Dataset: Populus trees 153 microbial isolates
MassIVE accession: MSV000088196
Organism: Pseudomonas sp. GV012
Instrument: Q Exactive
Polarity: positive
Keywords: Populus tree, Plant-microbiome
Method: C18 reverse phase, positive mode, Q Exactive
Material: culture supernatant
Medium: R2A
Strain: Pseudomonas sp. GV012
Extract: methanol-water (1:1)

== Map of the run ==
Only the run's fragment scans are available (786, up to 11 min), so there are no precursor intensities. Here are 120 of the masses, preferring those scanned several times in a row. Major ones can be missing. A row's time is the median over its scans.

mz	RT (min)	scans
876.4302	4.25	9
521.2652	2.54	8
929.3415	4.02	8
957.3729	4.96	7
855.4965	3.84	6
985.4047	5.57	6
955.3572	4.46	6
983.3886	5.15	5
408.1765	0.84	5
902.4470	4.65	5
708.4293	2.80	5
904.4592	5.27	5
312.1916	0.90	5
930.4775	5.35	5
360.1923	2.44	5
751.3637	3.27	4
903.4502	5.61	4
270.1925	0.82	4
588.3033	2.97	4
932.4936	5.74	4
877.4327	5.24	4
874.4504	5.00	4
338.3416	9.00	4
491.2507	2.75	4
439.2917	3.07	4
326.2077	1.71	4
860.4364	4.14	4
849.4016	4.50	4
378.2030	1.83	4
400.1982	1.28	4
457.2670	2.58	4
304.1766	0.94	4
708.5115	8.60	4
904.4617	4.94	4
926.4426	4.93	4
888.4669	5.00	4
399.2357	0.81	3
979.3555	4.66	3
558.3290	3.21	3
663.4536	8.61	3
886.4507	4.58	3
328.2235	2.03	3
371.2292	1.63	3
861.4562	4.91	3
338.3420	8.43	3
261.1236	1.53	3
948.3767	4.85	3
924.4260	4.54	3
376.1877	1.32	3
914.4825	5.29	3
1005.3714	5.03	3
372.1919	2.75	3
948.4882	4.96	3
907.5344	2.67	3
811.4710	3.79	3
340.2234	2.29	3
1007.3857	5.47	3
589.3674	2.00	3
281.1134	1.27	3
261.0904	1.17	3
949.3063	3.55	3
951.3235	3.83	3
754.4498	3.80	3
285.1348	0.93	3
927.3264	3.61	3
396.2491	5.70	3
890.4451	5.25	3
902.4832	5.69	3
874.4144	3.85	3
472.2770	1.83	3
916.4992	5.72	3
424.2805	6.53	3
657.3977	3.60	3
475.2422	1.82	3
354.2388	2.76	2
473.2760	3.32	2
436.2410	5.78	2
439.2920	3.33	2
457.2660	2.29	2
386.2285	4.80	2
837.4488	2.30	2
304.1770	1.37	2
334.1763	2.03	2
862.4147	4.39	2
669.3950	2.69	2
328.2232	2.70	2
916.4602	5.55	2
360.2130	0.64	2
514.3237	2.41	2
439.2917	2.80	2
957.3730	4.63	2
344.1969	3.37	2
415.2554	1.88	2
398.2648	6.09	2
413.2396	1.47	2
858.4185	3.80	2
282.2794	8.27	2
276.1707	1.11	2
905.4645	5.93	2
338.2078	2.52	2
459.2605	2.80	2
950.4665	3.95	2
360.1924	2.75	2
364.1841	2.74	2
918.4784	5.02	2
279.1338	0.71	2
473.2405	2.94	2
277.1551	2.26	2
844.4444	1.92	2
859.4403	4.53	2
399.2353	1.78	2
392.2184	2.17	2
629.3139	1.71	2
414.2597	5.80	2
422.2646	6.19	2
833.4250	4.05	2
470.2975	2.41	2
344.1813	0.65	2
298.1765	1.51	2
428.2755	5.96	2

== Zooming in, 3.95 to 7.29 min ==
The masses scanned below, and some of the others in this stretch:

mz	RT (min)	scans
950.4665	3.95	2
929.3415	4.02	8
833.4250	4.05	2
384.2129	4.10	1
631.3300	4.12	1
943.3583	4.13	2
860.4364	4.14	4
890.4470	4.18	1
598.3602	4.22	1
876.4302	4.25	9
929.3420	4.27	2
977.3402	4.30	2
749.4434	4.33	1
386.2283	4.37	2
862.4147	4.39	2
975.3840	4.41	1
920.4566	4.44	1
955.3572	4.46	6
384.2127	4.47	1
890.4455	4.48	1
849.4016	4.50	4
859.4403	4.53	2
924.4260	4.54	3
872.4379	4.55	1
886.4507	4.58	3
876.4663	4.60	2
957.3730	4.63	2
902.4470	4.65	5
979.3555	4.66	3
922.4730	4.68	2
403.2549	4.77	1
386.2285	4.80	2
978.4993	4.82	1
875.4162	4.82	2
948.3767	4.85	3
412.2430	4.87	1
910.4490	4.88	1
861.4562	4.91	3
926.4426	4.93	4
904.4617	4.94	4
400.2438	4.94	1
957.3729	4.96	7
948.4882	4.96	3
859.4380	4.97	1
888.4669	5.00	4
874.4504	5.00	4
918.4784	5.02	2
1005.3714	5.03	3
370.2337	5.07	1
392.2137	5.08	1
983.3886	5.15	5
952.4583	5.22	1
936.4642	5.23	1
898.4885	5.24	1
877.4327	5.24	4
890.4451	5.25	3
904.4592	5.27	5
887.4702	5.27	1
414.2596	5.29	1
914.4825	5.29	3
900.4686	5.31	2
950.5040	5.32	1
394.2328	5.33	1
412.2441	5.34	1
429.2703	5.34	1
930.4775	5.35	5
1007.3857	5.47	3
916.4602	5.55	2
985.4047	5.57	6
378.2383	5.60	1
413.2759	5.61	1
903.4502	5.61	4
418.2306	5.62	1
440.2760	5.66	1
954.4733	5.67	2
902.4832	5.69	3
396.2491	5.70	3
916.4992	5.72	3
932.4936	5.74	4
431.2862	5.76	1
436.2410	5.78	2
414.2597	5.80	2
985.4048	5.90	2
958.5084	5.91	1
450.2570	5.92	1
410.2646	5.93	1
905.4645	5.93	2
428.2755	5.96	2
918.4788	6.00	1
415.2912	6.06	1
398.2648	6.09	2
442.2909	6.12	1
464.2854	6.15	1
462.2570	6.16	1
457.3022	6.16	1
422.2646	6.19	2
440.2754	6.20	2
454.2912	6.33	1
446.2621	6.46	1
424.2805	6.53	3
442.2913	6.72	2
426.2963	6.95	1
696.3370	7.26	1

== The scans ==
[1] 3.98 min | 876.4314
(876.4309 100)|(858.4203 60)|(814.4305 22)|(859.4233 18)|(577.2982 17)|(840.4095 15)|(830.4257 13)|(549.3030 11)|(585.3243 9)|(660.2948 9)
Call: Ion formula probably C43H63KN7O10+. Another ion of the same compound would help confirm this. Confidence 0.57.
Annotated peaks:
840.4095: C43H59KN7O8+
858.4203: C43H61KN7O9+
876.4309: precursor

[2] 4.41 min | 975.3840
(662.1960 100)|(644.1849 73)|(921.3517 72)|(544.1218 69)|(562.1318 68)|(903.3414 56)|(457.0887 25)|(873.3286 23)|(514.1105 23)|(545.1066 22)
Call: Precursor loses 3 H2O to 921.3517. Formula: undetermined. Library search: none.

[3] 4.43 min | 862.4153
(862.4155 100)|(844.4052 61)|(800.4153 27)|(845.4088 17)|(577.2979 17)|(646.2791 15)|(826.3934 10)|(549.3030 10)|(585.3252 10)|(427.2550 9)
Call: Ion formula probably C51H60NO11+. Confidence 0.53.
Annotated peaks:
427.2550: C19H39O10+
549.3030: C40H39NO+•
577.2979: C41H39NO2+•
646.2791: C40H40NO7+
800.4153: C50H58NO8+
826.3934: C51H56NO9+
844.4052: C51H58NO10+
862.4155: precursor

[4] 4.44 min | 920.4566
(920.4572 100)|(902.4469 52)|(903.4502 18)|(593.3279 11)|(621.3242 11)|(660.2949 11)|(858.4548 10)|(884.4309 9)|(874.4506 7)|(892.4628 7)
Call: Precursor loses H2O to 902.4469, CO to 892.4628, CH2O2 to 874.4506. Formula: undetermined. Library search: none.

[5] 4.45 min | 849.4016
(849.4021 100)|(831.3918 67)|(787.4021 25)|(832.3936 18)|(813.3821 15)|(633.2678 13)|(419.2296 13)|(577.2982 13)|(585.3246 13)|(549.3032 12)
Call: Precursor loses H2O to 831.3918, 2 H2O to 813.3821. Formula: undetermined. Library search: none.

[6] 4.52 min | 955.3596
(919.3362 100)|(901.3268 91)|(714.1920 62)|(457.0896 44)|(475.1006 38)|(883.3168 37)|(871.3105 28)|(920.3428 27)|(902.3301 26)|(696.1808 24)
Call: Precursor loses 2 H2O to 919.3362, 3 H2O to 901.3268. Formula: undetermined. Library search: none.

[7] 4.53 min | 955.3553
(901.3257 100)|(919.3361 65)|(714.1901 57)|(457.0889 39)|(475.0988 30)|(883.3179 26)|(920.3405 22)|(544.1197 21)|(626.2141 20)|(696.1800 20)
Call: Precursor loses 2 H2O to 919.3361, 3 H2O to 901.3257. Formula: undetermined. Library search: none.

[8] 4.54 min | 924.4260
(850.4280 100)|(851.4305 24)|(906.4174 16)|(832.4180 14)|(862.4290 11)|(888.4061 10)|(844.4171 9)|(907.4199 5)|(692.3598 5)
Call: Precursor loses H2O to 906.4174, 2 H2O to 888.4061, C2H2O3 to 850.4280. Formula: undetermined. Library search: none.

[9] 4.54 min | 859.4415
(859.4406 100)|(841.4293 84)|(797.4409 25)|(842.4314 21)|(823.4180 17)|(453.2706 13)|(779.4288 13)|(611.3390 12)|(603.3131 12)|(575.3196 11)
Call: Precursor loses H2O to 841.4293. Formula: undetermined. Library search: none.

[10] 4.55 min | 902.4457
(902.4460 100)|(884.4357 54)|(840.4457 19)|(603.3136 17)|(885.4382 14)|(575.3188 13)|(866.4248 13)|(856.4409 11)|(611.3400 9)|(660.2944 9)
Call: Precursor loses H2O to 884.4357, 2 H2O to 866.4248, CH2O2 to 856.4409. Formula: undetermined. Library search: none.

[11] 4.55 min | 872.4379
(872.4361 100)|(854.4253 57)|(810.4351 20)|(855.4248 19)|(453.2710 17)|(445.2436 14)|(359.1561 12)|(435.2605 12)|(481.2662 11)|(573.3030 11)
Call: Precursor loses H2O to 854.4253. Formula: undetermined. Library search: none.

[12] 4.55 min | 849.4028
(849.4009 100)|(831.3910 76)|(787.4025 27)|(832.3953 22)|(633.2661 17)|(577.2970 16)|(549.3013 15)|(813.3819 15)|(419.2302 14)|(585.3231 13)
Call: Precursor loses H2O to 831.3910, 2 H2O to 813.3819. Formula: undetermined. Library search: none.

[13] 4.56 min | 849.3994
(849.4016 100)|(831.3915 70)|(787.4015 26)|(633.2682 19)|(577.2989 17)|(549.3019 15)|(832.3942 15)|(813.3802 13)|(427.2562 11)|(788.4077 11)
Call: Precursor loses H2O to 831.3915, 2 H2O to 813.3802. Formula: undetermined. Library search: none.

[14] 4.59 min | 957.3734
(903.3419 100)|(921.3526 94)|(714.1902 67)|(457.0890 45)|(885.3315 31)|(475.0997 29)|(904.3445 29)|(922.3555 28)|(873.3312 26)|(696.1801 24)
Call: Precursor loses 2 H2O to 921.3526, 3 H2O to 903.3419. Formula: undetermined. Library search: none.

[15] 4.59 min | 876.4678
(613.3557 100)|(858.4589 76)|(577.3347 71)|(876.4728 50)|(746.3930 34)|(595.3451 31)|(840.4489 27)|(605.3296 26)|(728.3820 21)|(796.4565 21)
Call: Precursor loses H2O to 858.4589, 2 H2O to 840.4489. Formula: undetermined. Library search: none.

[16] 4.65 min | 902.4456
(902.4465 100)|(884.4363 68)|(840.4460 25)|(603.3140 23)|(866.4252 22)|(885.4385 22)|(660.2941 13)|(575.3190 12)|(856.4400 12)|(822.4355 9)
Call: Precursor loses H2O to 884.4363, 2 H2O to 866.4252, CH2O2 to 856.4400. Formula: undetermined. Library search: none.

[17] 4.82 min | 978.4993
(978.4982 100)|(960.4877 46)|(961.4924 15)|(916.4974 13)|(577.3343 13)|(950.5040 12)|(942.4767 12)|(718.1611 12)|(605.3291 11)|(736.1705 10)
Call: Precursor loses H2O to 960.4877, CO to 950.5040, 2 H2O to 942.4767. Formula: undetermined. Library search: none.

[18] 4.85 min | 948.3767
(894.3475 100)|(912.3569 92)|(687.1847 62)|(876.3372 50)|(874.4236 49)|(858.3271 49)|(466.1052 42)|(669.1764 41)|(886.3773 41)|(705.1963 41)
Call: Precursor loses 2 H2O to 912.3569, 3 H2O to 894.3475. Formula: undetermined. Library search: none.

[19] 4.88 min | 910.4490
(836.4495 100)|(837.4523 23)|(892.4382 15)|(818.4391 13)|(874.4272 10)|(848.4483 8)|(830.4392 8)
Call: Precursor loses H2O to 892.4382, 2 H2O to 874.4272, C2H2O3 to 836.4495. Formula: undetermined. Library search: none.

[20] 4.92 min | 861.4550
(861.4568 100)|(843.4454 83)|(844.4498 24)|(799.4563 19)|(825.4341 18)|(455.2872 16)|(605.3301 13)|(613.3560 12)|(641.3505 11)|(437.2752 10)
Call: Precursor loses H2O to 843.4454, 2 H2O to 825.4341. Formula: undetermined. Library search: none.

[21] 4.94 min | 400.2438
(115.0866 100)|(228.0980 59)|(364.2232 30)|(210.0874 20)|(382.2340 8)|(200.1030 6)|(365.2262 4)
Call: Likely formula C19H33N3O6 ([M+H]+, ion C19H34N3O6+). Confidence 0.86. Class: Carboxylic acids and derivatives.
Annotated peaks:
115.0866: C5H11N2O+
200.1030: C8H14N3O3+
210.0874: C9H12N3O3+
228.0980: C9H14N3O4+
364.2232: C19H30N3O4+
382.2340: C19H32N3O5+
Possible structures for C19H33N3O6 [M+H]+ (probability):
CCCCCCCCCC(=O)NC(C(=O)NC1CCCNC1=O)C(O)C(=O)O (in silico): 0.12
none of these: 0.88

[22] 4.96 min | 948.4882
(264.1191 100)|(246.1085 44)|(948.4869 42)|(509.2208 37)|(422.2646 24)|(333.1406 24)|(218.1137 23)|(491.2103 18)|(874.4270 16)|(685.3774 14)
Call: Formula: undetermined. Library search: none.

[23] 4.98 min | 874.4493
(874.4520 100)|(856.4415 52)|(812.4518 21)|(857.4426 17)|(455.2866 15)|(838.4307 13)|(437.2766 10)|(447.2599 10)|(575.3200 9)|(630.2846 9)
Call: Precursor loses H2O to 856.4415, 2 H2O to 838.4307. Formula: undetermined. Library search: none.

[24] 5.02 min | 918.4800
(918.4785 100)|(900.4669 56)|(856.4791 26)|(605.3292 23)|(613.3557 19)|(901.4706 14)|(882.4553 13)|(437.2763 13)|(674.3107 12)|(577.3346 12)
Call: Formula: undetermined. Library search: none.

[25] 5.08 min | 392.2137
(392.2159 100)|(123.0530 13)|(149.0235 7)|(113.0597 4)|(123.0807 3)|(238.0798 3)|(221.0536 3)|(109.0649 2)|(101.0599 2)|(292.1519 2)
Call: Small ions: 123.0807 C8H11O+, 113.0597 C6H9O2+, 109.0649 C7H9O+, 101.0599 C5H9O2+. Formula: undetermined. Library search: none.

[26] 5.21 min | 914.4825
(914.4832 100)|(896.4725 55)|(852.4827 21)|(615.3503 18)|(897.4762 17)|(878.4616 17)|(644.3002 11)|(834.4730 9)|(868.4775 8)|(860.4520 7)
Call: Precursor loses H2O to 896.4725, 2 H2O to 878.4616, CH2O2 to 868.4775, 3 H2O to 860.4520. Formula: undetermined. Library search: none.

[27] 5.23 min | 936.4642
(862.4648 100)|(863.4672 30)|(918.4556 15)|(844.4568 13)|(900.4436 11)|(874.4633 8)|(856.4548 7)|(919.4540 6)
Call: Precursor loses H2O to 918.4556, 2 H2O to 900.4436, C2H2O3 to 862.4648. Formula: undetermined. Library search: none.

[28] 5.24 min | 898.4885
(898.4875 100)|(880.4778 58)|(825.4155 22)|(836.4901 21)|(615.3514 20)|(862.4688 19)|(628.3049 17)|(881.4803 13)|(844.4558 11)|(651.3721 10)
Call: Ion formula probably C40H68N9O14+. This spectrum alone may not be enough to confirm it. Confidence 0.70.
Annotated peaks:
825.4155: C37H59N7O14+•
836.4901: C39H66N9O11+
844.4558: C40H62N9O11+
862.4688: C40H64N9O12+
880.4778: C40H66N9O13+
898.4875: precursor

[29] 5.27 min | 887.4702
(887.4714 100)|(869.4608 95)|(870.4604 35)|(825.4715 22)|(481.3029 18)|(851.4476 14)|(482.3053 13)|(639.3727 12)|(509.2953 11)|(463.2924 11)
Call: Precursor loses H2O to 869.4608, 2 H2O to 851.4476. Formula: undetermined. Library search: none.

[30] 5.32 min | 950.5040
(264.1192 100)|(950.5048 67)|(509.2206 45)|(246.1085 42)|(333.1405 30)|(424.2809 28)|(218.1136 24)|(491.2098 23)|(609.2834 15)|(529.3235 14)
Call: Formula: undetermined. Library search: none.

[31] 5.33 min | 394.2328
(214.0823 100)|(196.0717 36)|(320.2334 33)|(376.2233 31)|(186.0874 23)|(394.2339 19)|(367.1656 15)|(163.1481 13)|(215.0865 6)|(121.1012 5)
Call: Ion formula probably C20H32N3O5+. Another ion of the same compound would help confirm this. Confidence 0.63.
Annotated peaks:
121.1012: C9H13+
163.1481: C12H19+
186.0874: C7H12N3O3+
196.0717: C8H10N3O3+
214.0823: C8H12N3O4+
320.2334: C18H30N3O2+
376.2233: C20H30N3O4+
394.2339: precursor

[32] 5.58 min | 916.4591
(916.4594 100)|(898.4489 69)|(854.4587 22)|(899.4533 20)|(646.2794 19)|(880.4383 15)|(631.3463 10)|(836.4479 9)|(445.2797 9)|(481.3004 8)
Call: Ion formula probably C50H66N3O13+. Confidence 0.56.
Annotated peaks:
445.2797: C23H41O8+
481.3004: C23H45O10+
646.2794: C37H42O10+•
836.4479: C49H62N3O9+
854.4587: C49H64N3O10+
880.4383: C50H62N3O11+
898.4489: C50H64N3O12+
916.4594: precursor

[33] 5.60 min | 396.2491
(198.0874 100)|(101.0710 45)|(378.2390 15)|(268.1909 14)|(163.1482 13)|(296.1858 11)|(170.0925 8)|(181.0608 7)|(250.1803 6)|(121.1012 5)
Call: The ion is C20H34N3O5+. Confidence 0.92.
Annotated peaks:
101.0710: C4H9N2O+
121.1012: C9H13+
163.1482: C12H19+
170.0925: C7H12N3O2+
181.0608: C8H9N2O3+
198.0874: C8H12N3O3+
250.1803: C15H24NO2+
268.1909: C15H26NO3+
296.1858: C16H26NO4+
378.2390: C20H32N3O4+

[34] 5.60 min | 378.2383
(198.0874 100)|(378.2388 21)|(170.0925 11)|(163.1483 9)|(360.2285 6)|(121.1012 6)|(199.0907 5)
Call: Ion formula probably C20H32N3O4+. Another ion of the same compound would help confirm this. Confidence 0.85.
Annotated peaks:
121.1012: C9H13+
163.1483: C12H19+
170.0925: C7H12N3O2+
198.0874: C8H12N3O3+
360.2285: C20H30N3O3+
378.2388: precursor

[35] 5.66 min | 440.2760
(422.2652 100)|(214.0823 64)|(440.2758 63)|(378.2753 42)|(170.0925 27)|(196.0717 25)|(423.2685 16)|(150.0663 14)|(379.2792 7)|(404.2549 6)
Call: Ion formula probably C22H38N3O6+. Confidence 0.80.
Annotated peaks:
150.0663: C7H8N3O+
170.0925: C7H12N3O2+
196.0717: C8H10N3O3+
214.0823: C8H12N3O4+
378.2753: C21H36N3O3+
404.2549: C22H34N3O4+
422.2652: C22H36N3O5+
440.2758: precursor

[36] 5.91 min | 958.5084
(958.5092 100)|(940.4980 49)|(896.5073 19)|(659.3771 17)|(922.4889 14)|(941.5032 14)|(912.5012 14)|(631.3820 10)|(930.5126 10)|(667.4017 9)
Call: Precursor loses H2O to 940.4980, CO to 930.5126, 2 H2O to 922.4889, CH2O2 to 912.5012. Formula: undetermined. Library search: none.

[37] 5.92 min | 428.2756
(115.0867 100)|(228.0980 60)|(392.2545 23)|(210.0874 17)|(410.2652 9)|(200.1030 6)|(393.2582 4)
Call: Formula C21H37N3O6 ([M+H]+), rings plus double bonds: 5. No structure assigned.
Annotated peaks:
115.0867: C5H11N2O+
200.1030: C8H14N3O3+
210.0874: C9H12N3O3+
228.0980: C9H14N3O4+
392.2545: C21H34N3O4+
410.2652: C21H36N3O5+

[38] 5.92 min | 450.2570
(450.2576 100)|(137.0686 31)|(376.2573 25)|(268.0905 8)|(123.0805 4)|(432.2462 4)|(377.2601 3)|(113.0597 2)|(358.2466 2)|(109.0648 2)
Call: Elutes with scan 37, and the two masses fit one molecule, C21H37N3O6, as [M+H]+ there and [M+Na]+ here. Without that clue: Precursor loses H2O to 432.2462, C2H2O3 to 376.2573. Small ions: 123.0805 C8H11O+, 113.0597 C6H9O2+, 109.0648 C7H9O+. Formula: undetermined. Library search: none.

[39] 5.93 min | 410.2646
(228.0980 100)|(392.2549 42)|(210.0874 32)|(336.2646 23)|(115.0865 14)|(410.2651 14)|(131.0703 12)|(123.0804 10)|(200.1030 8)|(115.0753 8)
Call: Elutes with scan 37, and the two masses fit one molecule, C21H37N3O6, as [M+H]+ there and [M+H-H2O]+ here. The ion is then C21H36N3O5+.
Annotated peaks:
115.0753: C6H11O2+
115.0865: C5H11N2O+
123.0804: C8H11O+
131.0703: C6H11O3+
200.1030: C8H14N3O3+
210.0874: C9H12N3O3+
228.0980: C9H14N3O4+
336.2646: C19H34N3O2+
392.2549: C21H34N3O4+
410.2651: precursor

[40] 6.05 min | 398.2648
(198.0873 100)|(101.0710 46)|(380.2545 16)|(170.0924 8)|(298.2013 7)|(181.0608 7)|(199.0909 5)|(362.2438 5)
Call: The ion is C20H36N3O5+. Confidence 0.99. Class: Carboxylic acids and derivatives.
Annotated peaks:
101.0710: C4H9N2O+
170.0924: C7H12N3O2+
181.0608: C8H9N2O3+
198.0873: C8H12N3O3+
298.2013: C16H28NO4+
362.2438: C20H32N3O3+
380.2545: C20H34N3O4+

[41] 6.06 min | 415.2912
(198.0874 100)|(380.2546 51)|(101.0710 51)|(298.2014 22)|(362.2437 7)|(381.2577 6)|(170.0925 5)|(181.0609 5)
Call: Ion formula probably C20H39N4O5+. Another ion of the same compound would help confirm this. Confidence 0.89.
Annotated peaks:
101.0710: C4H9N2O+
170.0925: C7H12N3O2+
181.0609: C8H9N2O3+
198.0874: C8H12N3O3+
298.2014: C16H28NO4+
362.2437: C20H32N3O3+
380.2546: C20H34N3O4+

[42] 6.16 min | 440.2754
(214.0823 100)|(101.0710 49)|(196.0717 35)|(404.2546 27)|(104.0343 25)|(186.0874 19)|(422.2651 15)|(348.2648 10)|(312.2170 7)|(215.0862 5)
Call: The ion is C22H38N3O6+. Confidence 0.97. Class: Carboxylic acids and derivatives.
Annotated peaks:
101.0710: C4H9N2O+
104.0343: C3H6NO3+
186.0874: C7H12N3O3+
196.0717: C8H10N3O3+
214.0823: C8H12N3O4+
312.2170: C17H30NO4+
348.2648: C20H34N3O2+
404.2546: C22H34N3O4+
422.2651: C22H36N3O5+

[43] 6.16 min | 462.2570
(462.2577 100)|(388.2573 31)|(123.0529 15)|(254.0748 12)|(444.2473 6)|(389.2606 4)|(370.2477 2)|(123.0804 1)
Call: Likely formula C22H37N3O6 ([M+Na]+, ion C22H37N3NaO6+). Confidence 0.98. Class: Carboxylic acids and derivatives.
Annotated peaks:
123.0529: C4H8N2NaO+
123.0804: C8H11O+
254.0748: C8H13N3NaO5+
388.2573: C20H35N3NaO3+
444.2473: C22H35N3NaO5+
462.2577: precursor

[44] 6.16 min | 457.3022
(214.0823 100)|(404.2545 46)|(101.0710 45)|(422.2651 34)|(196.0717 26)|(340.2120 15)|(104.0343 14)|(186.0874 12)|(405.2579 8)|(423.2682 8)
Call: Comes out with scan 43, and the two masses fit one molecule, C22H37N3O6, as [M+Na]+ there and [M+NH4]+ here. The ion is then C22H41N4O6+.
Annotated peaks:
101.0710: C4H9N2O+
104.0343: C3H6NO3+
186.0874: C7H12N3O3+
196.0717: C8H10N3O3+
214.0823: C8H12N3O4+
340.2120: C18H30NO5+
404.2545: C22H34N3O4+
422.2651: C22H36N3O5+

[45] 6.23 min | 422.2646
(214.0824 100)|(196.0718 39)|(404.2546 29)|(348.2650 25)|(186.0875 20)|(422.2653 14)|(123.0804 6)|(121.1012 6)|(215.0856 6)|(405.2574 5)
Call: The ion is C22H36N3O5+. Another ion of the same compound would help confirm this. Confidence 0.93.
Annotated peaks:
121.1012: C9H13+
123.0804: C8H11O+
186.0875: C7H12N3O3+
196.0718: C8H10N3O3+
214.0824: C8H12N3O4+
348.2650: C20H34N3O2+
404.2546: C22H34N3O4+
422.2653: precursor

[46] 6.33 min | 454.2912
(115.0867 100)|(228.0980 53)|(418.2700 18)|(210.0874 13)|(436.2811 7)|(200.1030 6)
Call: The ion is C23H40N3O6+. Confidence 0.96. Class: Carboxylic acids and derivatives.
Annotated peaks:
115.0867: C5H11N2O+
200.1030: C8H14N3O3+
210.0874: C9H12N3O3+
228.0980: C9H14N3O4+
418.2700: C23H36N3O4+
436.2811: C23H38N3O5+

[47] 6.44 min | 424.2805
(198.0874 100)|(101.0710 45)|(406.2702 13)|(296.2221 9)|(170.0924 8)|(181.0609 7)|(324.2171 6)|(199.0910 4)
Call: The ion is C22H38N3O5+. Confidence 0.93.
Annotated peaks:
101.0710: C4H9N2O+
170.0924: C7H12N3O2+
181.0609: C8H9N2O3+
198.0874: C8H12N3O3+
296.2221: C17H30NO3+
324.2171: C18H30NO4+
406.2702: C22H36N3O4+

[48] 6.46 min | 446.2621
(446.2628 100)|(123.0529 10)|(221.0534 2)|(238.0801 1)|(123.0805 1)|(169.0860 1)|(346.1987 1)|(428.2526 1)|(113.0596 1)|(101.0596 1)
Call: Likely formula C22H37N3O5 ([M+Na]+, ion C22H37N3NaO5+). Confidence 0.98. Class: Carboxylic acids and derivatives.
Annotated peaks:
101.0596: C5H9O2+
113.0596: C6H9O2+
123.0529: C4H8N2NaO+
123.0805: C8H11O+
169.0860: C9H13O3+
221.0534: C8H10N2NaO4+
238.0801: C8H13N3NaO4+
346.1987: C18H29NNaO4+
428.2526: C22H35N3NaO4+
446.2628: precursor

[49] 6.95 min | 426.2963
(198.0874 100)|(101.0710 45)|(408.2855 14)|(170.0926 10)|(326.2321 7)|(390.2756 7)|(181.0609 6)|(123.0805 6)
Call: The ion is C22H40N3O5+. Confidence 0.98.
Annotated peaks:
101.0710: C4H9N2O+
123.0805: C8H11O+
170.0926: C7H12N3O2+
181.0609: C8H9N2O3+
198.0874: C8H12N3O3+
326.2321: C18H32NO4+
390.2756: C22H36N3O3+
408.2855: C22H38N3O4+

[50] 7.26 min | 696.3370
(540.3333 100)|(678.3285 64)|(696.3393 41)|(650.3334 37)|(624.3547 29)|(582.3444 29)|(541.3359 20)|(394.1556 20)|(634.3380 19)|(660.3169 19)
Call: C37H45F3N5O5+ fits the precursor's mass; [M+H]+ of C37H44F3N5O5. Structure not assigned.
Annotated peaks:
624.3547: C35H45F3N5O2+
650.3334: C36H43F3N5O3+
660.3169: C37H41F3N5O3+
678.3285: C37H43F3N5O4+
696.3393: precursor

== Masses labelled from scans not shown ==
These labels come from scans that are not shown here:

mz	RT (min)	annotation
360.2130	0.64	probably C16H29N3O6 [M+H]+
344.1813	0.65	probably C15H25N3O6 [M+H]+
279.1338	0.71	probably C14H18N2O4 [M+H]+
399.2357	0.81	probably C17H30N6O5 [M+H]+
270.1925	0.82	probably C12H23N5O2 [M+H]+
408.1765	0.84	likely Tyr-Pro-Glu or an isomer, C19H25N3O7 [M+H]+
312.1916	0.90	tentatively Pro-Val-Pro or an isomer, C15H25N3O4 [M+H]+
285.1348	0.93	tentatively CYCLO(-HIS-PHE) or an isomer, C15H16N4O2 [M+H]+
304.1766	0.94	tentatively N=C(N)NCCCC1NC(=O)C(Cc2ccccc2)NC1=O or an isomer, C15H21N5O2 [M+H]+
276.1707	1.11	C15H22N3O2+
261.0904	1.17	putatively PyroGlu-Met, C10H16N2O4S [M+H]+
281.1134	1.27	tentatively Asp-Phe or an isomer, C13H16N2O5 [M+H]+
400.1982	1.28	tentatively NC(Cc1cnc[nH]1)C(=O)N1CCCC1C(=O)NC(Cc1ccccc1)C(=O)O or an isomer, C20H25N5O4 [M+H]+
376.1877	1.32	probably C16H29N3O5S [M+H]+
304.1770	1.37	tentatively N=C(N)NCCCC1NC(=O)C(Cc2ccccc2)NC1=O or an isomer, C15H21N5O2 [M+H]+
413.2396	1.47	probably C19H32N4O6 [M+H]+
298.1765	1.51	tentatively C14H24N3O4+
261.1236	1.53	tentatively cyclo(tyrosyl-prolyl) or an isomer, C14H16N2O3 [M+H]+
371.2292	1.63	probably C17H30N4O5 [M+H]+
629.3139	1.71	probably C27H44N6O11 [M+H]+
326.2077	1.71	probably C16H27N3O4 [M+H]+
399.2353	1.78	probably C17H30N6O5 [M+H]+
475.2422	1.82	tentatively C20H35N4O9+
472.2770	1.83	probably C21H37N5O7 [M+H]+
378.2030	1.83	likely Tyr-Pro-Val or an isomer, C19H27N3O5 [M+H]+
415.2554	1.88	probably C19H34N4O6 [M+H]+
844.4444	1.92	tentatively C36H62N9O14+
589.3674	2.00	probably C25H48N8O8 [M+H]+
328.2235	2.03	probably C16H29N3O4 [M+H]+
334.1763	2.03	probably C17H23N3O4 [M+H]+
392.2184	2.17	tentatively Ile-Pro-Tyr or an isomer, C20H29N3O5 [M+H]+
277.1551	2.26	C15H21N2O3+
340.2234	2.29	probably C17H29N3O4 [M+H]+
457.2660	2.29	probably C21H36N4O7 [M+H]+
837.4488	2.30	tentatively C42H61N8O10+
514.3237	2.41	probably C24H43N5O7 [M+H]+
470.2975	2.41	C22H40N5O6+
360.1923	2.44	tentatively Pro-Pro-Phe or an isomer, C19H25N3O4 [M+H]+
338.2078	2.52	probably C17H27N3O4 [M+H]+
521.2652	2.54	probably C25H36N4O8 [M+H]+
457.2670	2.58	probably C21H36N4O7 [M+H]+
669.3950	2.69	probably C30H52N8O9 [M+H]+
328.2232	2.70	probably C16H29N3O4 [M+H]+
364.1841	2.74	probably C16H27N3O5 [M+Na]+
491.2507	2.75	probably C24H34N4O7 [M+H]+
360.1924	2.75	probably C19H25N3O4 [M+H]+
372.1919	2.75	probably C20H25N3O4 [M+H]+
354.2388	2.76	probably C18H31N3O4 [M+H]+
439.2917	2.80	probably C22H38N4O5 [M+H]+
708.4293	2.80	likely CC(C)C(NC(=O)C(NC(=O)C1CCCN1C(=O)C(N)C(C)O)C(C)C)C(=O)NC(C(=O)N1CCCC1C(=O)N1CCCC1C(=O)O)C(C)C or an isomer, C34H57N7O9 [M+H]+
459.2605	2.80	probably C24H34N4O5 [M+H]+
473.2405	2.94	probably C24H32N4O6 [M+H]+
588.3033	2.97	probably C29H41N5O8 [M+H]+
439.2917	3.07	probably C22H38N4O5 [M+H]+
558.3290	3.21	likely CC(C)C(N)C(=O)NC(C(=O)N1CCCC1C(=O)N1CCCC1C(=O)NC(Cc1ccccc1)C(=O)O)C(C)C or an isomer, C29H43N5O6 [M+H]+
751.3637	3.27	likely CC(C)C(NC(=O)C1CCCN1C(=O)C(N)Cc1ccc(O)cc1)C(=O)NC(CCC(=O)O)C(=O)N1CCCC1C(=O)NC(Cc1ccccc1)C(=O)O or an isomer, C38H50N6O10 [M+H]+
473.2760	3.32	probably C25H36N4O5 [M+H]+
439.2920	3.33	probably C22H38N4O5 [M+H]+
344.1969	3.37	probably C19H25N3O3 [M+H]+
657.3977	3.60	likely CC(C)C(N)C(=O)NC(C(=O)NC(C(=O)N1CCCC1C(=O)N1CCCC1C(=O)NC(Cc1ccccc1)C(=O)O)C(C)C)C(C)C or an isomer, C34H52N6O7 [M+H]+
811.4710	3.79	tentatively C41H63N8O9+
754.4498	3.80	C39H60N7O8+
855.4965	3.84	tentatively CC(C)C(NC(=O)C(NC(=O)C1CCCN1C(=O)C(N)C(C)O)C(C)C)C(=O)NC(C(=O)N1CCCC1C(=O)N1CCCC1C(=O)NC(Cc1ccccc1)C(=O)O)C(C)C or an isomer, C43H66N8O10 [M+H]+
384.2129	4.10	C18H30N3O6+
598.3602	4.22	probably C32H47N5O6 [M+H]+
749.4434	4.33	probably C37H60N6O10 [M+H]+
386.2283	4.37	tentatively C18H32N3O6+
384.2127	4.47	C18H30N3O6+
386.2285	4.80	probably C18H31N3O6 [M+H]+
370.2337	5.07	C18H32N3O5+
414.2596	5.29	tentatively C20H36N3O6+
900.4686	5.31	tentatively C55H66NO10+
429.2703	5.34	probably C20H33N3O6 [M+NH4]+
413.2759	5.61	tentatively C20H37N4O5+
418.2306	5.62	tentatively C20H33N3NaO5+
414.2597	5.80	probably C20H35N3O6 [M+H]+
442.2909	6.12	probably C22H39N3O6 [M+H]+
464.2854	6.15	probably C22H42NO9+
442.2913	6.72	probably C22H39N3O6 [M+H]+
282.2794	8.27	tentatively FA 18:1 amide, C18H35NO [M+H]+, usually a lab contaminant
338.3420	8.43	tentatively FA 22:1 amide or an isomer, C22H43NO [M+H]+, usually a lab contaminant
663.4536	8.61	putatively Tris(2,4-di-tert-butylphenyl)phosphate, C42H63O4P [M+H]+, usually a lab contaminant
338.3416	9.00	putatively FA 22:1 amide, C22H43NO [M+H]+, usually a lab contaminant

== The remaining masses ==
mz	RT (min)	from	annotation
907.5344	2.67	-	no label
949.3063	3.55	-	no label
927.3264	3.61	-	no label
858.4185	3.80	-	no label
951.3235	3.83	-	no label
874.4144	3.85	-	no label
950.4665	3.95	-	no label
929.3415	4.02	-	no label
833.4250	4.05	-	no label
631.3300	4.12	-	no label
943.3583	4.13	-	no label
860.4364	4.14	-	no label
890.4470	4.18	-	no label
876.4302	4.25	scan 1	tentatively C43H63KN7O10+
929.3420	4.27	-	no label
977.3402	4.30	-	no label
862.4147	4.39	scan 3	tentatively C51H60NO11+
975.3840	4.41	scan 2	no label
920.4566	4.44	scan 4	no label
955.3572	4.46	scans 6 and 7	no label
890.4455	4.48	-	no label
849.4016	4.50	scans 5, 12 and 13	no label
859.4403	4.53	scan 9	no label
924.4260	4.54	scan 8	no label
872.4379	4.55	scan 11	no label
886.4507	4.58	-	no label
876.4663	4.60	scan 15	no label
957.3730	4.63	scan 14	no label
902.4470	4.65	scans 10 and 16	no label
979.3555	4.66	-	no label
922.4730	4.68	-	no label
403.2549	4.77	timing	probably [M+NH4]+ of the molecule that gives 386.2285 (C18H31N3O6)
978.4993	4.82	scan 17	no label
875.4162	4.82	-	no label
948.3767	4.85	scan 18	no label
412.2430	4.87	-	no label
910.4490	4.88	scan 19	no label
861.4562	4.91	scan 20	no label
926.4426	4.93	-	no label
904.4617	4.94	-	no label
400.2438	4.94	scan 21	probably C19H33N3O6 [M+H]+
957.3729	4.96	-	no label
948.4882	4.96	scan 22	no label
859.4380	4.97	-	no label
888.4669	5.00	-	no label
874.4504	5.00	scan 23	no label
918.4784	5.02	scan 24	no label
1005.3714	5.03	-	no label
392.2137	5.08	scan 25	no label
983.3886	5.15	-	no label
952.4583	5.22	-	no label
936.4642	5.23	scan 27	no label
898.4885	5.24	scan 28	tentatively C40H68N9O14+
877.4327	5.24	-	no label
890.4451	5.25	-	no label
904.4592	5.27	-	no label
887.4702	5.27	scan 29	no label
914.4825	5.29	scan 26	no label
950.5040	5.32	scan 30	no label
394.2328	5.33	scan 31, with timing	probably [M+H-H2O]+ of the molecule that gives 429.2703 (C20H33N3O6)
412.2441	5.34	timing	probably [M+H]+ of the molecule that gives 429.2703 (C20H33N3O6)
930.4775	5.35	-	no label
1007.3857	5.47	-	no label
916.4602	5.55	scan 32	tentatively C50H66N3O13+
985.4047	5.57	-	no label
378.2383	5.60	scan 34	tentatively C20H32N3O4+
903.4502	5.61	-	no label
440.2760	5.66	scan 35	tentatively C22H38N3O6+
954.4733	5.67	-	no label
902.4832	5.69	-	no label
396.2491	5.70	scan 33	C20H34N3O5+
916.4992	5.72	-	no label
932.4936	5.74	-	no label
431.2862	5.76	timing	probably [M+NH4]+ of the molecule that gives 414.2597 (C20H35N3O6)
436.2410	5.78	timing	probably [M+Na]+ of the molecule that gives 414.2597 (C20H35N3O6)
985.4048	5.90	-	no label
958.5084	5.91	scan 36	no label
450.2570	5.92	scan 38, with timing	probably [M+Na]+ of the molecule that gives 428.2755 (C21H37N3O6)
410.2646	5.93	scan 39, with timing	probably [M+H-H2O]+ of the molecule that gives 428.2755 (C21H37N3O6)
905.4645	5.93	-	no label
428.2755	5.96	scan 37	probably C21H37N3O6 [M+H]+
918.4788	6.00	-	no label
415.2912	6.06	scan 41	tentatively C20H39N4O5+
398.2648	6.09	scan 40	C20H36N3O5+
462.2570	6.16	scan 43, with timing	probably [M+Na]+ of the molecule that gives 457.3022 (C22H37N3O6)
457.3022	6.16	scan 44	probably C22H37N3O6 [M+NH4]+
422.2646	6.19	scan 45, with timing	probably [M+H-H2O]+ of the molecule that gives 457.3022 (C22H37N3O6)
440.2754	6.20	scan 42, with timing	probably [M+H]+ of the molecule that gives 457.3022 (C22H37N3O6)
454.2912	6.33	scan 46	C23H40N3O6+
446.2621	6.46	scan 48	probably C22H37N3O5 [M+Na]+
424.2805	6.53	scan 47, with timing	probably [M+H]+ of the molecule that gives 446.2621 (C22H37N3O5)
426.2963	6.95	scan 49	C22H40N3O5+
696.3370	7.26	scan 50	probably C37H44F3N5O5 [M+H]+
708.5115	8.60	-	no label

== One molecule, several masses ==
- At 4.80 min, 2 masses probably come from one molecule, C18H31N3O6: 386.2285 [M+H]+ and 403.2549 [M+NH4]+.
- At 5.34 min, 3 masses probably come from one molecule, C20H33N3O6: 429.2703 [M+NH4]+, 412.2441 [M+H]+ and 394.2328 [M+H-H2O]+.
- At 5.80 min, 3 masses probably come from one molecule, C20H35N3O6: 414.2597 [M+H]+, 436.2410 [M+Na]+ and 431.2862 [M+NH4]+.
- At 5.96 min, 3 masses probably come from one molecule, C21H37N3O6: 428.2755 [M+H]+, 450.2570 [M+Na]+ and 410.2646 [M+H-H2O]+.
- At 6.16 min, 4 masses probably come from one molecule, C22H37N3O6: 457.3022 [M+NH4]+, 440.2754 [M+H]+, 462.2570 [M+Na]+ and 422.2646 [M+H-H2O]+.
- At 6.46 min, 2 masses probably come from one molecule, C22H37N3O5: 446.2621 [M+Na]+ and 424.2805 [M+H]+.